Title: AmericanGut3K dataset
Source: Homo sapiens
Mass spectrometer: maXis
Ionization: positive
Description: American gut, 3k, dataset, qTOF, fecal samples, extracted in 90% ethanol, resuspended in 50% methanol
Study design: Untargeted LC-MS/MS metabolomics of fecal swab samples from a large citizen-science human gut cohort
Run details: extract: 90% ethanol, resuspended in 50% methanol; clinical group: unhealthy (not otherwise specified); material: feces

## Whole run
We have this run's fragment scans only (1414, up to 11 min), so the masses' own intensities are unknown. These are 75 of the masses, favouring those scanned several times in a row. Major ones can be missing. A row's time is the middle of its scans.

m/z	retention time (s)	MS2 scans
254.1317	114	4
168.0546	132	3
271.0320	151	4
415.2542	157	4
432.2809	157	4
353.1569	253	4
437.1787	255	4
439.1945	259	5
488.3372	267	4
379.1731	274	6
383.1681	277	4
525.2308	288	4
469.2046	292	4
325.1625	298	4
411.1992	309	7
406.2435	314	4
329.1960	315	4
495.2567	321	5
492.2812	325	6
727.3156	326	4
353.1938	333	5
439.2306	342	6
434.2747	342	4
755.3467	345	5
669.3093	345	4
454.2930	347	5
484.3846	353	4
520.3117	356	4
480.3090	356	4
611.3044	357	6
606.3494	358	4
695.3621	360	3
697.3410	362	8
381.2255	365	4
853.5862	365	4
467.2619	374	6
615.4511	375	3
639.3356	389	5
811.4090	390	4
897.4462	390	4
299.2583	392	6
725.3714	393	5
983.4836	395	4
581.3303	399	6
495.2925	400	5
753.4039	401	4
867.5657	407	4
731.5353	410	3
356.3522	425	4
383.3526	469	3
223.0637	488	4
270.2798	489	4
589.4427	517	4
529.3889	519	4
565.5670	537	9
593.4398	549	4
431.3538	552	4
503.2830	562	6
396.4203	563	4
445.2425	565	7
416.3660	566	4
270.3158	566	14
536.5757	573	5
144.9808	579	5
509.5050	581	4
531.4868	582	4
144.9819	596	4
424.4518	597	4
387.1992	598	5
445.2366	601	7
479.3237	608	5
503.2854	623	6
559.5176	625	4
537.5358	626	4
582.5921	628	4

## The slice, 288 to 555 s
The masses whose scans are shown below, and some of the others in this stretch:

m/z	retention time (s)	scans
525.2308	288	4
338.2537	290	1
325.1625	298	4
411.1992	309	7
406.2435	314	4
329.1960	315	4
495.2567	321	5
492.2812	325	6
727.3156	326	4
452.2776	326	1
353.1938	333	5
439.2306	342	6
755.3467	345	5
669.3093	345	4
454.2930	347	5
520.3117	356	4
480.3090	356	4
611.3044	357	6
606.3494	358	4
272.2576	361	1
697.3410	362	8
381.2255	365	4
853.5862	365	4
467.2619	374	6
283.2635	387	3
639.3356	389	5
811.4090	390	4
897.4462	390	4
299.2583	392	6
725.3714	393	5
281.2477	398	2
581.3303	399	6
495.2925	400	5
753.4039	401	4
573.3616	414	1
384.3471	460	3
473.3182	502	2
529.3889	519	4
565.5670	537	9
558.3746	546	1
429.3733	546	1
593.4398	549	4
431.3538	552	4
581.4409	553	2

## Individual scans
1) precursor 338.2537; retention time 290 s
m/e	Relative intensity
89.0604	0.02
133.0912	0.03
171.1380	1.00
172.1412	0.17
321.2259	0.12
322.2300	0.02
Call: The ion is C16H36NO6+. Another ion of the same compound would help confirm this.
Annotated peaks: 321.2259 C16H33O6+ (NH3 lost); 171.1380 C10H19O2+

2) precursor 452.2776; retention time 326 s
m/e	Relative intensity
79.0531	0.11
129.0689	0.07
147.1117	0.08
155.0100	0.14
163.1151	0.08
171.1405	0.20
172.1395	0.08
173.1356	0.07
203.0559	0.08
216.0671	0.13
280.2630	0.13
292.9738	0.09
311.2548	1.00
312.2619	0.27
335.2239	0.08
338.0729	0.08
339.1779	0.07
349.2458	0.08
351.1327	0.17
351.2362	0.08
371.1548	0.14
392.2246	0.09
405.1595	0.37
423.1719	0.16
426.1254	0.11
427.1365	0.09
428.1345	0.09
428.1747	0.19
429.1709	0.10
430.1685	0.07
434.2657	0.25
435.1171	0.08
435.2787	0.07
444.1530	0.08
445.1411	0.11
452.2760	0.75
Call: LPE 16:1, C21H42NO7P, [M+H]+; lysophosphatidylethanolamine by its class-specific fragments.
Annotated peaks: 452.2760 precursor; 434.2657 C21H41NO6P+ (H2O lost); 280.2630 C18H34NO+; 155.0100 C3H8O5P+; 129.0689 C10H9+; 79.0531 C6H7+

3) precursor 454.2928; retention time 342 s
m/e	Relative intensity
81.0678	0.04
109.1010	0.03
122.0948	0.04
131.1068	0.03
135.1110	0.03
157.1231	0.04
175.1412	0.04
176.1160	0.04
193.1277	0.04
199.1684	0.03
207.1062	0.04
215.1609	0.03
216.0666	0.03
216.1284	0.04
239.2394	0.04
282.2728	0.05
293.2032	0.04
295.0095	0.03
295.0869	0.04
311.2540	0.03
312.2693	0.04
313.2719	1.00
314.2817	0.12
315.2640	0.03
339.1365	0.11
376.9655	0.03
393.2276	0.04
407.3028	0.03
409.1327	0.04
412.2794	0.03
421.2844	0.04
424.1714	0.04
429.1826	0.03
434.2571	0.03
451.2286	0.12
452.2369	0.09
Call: Level 3: LPE 16:0 | C21H44NO7P | [M+H]+.
Annotated peaks: 313.2719 C19H37O3+

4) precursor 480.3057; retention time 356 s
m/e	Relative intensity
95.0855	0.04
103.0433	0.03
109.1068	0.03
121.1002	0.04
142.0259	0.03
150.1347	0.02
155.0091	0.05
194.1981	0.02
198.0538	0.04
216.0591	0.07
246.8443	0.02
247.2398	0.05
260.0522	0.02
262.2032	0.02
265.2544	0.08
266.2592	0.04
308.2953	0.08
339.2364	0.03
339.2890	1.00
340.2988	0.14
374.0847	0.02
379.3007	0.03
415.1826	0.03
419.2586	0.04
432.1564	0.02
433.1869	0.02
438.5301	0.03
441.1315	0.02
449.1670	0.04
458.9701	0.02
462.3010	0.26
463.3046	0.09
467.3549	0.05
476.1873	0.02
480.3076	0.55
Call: [M+H]+ of LPE 18:1, C23H46NO7P (rule-based lipid annotation).
Annotated peaks: 480.3076 precursor; 339.2890 C21H39O3+; 308.2953 C20H38NO+; 155.0091 C3H8O5P+

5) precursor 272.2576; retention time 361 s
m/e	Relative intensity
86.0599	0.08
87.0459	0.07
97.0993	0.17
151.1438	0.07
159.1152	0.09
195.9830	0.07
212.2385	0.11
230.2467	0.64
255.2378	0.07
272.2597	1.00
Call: The ion is C16H34NO2+.
Ranked candidates for C16H33NO2 [M+H]+: N-dodecyl-N-(2-hydroxyethyl)acetamide, CCCCCCCCCCCCN(CCO)C(C)=O 0.14; something else 0.86
Annotated peaks: 272.2597 precursor; 230.2467 C14H32NO+ (C2H2O lost); 86.0599 C4H8NO+

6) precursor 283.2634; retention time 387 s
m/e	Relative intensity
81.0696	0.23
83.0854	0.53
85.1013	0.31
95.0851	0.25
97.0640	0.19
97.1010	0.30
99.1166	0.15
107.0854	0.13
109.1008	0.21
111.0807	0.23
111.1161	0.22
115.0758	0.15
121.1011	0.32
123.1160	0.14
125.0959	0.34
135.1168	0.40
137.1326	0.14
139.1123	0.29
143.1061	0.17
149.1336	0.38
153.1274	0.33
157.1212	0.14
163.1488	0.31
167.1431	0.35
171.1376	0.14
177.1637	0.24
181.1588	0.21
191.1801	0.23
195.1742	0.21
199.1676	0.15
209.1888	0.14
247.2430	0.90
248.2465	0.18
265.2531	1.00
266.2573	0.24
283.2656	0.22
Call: The ion is C18H35O2+.
Annotated peaks: 283.2656 precursor; 265.2531 C18H33O+ (H2O lost); 247.2430 C18H31+ (2 H2O lost); 209.1888 C14H25O+ (C4H10O lost); 199.1676 C12H23O2+ (C6H12 lost); 195.1742 C13H23O+ (C5H12O lost); 181.1588 C12H21O+; 171.1376 C10H19O2+; 167.1431 C11H19O+; 157.1212 C9H17O2+; 153.1274 C10H17O+; 143.1061 C8H15O2+; 139.1123 C9H15O+; 137.1326 C10H17+; 135.1168 C10H15+; 125.0959 C8H13O+; 123.1160 C9H15+; 121.1011 C9H13+; 115.0758 C6H11O2+; 111.1161 C8H15+; 111.0807 C7H11O+; 109.1008 C8H13+; 107.0854 C8H11+; 99.1166 C7H15+; 97.1010 C7H13+; 97.0640 C6H9O+; 95.0851 C7H11+; 85.1013 C6H13+; 83.0854 C6H11+; 81.0696 C6H9+

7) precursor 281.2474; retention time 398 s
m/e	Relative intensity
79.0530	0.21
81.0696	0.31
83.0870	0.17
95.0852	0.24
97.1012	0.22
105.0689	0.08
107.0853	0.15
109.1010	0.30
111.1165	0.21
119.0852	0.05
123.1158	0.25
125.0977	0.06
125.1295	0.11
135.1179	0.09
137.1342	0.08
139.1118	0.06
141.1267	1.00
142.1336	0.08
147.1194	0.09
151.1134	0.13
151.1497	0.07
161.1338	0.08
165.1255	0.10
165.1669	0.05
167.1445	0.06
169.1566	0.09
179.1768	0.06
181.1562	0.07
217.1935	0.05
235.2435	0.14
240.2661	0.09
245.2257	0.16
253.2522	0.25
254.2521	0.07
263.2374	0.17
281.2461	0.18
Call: The ion is C18H33O2+.
Annotated peaks: 281.2461 precursor; 263.2374 C18H31O+ (H2O lost); 253.2522 C17H33O+ (CO lost); 245.2257 C18H29+ (2 H2O lost); 217.1935 C16H25+; 141.1267 C9H17O+; 139.1118 C9H15O+; 123.1158 C9H15+; 119.0852 C9H11+; 111.1165 C8H15+; 109.1010 C8H13+; 107.0853 C8H11+; 105.0689 C8H9+; 97.1012 C7H13+; 95.0852 C7H11+; 81.0696 C6H9+

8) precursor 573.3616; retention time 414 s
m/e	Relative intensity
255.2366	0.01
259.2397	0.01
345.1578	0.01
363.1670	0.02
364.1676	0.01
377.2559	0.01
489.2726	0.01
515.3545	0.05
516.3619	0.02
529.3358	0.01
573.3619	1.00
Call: C28H54NaO10+; most likely C28H54O10 as [M+Na]+. No structure assigned.
Ranked candidates for C28H54O10 [M+Na]+: CCCCCCCCCCCCCC(=O)OCCOCCOCCOCCOCCOCCOCC(=O)O (in silico) 0.22; something else 0.78

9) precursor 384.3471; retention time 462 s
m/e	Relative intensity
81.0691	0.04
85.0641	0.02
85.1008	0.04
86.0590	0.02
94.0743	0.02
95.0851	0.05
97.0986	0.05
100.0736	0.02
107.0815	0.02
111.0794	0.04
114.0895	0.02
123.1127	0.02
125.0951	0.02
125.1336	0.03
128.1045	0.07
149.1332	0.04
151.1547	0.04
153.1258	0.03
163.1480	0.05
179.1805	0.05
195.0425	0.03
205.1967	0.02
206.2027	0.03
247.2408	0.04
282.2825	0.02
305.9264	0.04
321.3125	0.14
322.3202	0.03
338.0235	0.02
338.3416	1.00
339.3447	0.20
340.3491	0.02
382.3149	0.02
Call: C23H46NO3+; most likely C23H45NO3 as [M+H]+. No structure assigned.
Annotated peaks: 338.3416 C22H44NO+ (CH2O2 lost); 321.3125 C22H41O+ (CH5NO2 lost); 163.1480 C12H19+; 149.1332 C11H17+; 111.0794 C7H11O+; 95.0851 C7H11+; 85.1008 C6H13+

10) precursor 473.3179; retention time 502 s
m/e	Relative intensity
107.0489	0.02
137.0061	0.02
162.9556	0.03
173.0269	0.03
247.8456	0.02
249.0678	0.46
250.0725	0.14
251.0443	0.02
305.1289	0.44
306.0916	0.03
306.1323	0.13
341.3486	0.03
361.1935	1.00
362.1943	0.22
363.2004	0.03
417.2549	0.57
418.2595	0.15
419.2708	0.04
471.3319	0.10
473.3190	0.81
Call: C29H46O3P+; most likely C29H45O3P as [M+H]+. No structure assigned. Likely class: Benzene and substituted derivatives.
Ranked candidates for C29H45O3P [M+H]+: CC(C)(C)c1ccc(OP(C)(=O)Oc2ccc(C(C)(C)C)cc2C(C)(C)C)c(C(C)(C)C)c1 0.25; bis(2,4-ditert-butylphenyl) methyl phosphite, COP(Oc1ccc(C(C)(C)C)cc1C(C)(C)C)Oc1ccc(C(C)(C)C)cc1C(C)(C)C 0.14; Cc1cc(C(C)(C)C)c(OP(O)Oc2ccc(C(C)(C)C)cc2C(C)(C)C)c(C(C)(C)C)c1 0.11; something else 0.50
Annotated peaks: 473.3190 precursor; 417.2549 C25H38O3P+ (C4H8 lost); 361.1935 C21H30O3P+; 305.1289 C17H22O3P+

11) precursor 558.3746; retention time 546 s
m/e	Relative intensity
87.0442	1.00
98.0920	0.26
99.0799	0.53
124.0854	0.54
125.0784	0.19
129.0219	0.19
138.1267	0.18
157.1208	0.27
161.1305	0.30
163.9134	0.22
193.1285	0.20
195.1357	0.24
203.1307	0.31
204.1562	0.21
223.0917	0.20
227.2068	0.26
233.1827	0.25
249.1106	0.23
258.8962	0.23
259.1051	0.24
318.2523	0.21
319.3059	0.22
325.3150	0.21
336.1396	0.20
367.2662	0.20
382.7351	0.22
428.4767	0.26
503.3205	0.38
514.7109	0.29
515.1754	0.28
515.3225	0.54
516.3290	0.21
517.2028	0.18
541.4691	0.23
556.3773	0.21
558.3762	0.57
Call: Losses from the precursor: C3H6 to 516.3290. Low-mass fragments fit 138.1267 C9H16N+, 87.0442 C4H7O2+.

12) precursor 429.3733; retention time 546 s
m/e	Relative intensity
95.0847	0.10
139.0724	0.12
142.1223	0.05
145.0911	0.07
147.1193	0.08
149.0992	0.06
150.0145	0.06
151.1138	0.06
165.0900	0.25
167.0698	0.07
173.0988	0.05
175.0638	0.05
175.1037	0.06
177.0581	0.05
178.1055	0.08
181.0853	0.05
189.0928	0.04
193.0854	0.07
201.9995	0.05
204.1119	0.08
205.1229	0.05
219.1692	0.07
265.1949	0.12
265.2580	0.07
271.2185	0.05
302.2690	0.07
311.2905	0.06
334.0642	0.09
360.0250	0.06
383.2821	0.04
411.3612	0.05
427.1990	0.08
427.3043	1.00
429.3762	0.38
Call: Ion formula probably C29H49O2+. Much of the strong signal is not assigned to this ion.

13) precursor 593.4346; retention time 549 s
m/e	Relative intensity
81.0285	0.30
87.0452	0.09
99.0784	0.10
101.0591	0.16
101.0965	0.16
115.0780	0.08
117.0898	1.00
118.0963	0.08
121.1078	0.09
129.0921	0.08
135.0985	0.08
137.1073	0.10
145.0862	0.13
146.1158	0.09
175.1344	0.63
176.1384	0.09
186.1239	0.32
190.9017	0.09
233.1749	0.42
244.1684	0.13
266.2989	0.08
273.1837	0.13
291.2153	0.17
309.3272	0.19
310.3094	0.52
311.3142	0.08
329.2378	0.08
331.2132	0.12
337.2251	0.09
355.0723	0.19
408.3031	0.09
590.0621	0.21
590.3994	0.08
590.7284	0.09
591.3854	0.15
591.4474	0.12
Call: A weak lead: HexCer 24:1;O3, C30H57NO9, [M+NH4]+. This scan alone may not settle the call.
Annotated peaks: 310.3094 C20H40NO+; 309.3272 C20H41N2+; 291.2153 C15H31O5+; 273.1837 C18H25O2+; 244.1684 C16H22NO+; 233.1749 C12H25O4+; 175.1344 C12H17N+•; 145.0862 C7H13O3+; 137.1073 C8H13N2+; 117.0898 C6H13O2+; 101.0965 C6H13O+; 101.0591 C5H9O2+

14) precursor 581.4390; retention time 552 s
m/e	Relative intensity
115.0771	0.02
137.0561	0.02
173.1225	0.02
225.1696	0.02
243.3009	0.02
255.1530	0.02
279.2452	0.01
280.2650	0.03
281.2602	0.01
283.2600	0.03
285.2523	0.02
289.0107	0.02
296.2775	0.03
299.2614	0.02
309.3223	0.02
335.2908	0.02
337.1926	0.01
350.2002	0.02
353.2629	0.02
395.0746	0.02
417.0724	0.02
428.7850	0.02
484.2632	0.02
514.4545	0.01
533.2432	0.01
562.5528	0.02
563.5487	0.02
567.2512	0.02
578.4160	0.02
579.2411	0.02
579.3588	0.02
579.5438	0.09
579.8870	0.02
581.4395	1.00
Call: Ion formula probably C32H62NaO7+. This scan alone may not settle the call.

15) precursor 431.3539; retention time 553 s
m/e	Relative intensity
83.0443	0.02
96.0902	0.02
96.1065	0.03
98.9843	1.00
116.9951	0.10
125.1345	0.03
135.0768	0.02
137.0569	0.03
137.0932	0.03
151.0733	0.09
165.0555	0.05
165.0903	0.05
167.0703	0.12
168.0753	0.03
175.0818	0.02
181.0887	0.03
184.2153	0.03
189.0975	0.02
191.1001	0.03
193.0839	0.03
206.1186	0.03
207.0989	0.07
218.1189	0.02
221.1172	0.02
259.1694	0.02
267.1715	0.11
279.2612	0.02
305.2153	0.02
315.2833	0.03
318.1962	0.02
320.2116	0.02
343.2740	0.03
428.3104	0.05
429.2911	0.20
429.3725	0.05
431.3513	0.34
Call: Ion formula probably C28H47O3+. This scan alone may not settle the call. Much of the strong signal is not assigned to this ion.

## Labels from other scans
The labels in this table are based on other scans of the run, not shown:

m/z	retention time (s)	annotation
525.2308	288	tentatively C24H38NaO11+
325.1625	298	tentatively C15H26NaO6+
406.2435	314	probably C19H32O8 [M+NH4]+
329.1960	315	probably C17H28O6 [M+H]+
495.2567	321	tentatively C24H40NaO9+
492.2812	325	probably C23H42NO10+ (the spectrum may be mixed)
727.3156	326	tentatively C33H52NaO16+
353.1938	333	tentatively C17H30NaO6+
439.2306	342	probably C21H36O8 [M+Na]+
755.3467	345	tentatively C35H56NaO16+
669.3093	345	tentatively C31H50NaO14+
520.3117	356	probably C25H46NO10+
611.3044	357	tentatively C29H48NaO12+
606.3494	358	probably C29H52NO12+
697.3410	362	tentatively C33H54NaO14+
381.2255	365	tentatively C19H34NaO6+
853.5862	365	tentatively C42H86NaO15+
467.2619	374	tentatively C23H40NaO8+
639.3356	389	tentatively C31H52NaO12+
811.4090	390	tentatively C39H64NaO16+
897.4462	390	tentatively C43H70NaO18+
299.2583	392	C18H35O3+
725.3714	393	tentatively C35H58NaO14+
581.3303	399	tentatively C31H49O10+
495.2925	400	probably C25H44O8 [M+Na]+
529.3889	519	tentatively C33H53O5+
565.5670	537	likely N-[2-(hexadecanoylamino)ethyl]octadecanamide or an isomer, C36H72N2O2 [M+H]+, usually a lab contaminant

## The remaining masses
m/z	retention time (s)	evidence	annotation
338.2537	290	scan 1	probably C16H36NO6+
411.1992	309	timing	probably [M+Na]+ of the molecule that gives 406.2435 (C19H32O8)
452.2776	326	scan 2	LPE 16:1, C21H42NO7P [M+H]+
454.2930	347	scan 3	LPE 16:0, C21H44NO7P [M+H]+
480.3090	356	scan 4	LPE 18:1, C23H46NO7P [M+H]+
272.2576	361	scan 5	C16H34NO2+
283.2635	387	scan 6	C18H35O2+
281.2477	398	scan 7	C18H33O2+
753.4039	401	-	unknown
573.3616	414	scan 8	probably C28H54O10 [M+Na]+, in a PEG-type series, so probably a contaminant
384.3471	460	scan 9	probably C23H45NO3 [M+H]+
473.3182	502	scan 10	probably C29H45O3P [M+H]+
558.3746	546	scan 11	unknown
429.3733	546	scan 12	tentatively C29H49O2+ (the spectrum may be mixed)
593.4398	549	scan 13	tentatively HexCer 24:1;O3, C30H57NO9 [M+NH4]+
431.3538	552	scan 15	tentatively C28H47O3+ (the spectrum may be mixed)
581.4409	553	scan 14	tentatively C32H62NaO7+

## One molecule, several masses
- At 314 s, 2 masses probably come from one molecule, C19H32O8: 406.2435 [M+NH4]+ and 411.1992 [M+Na]+.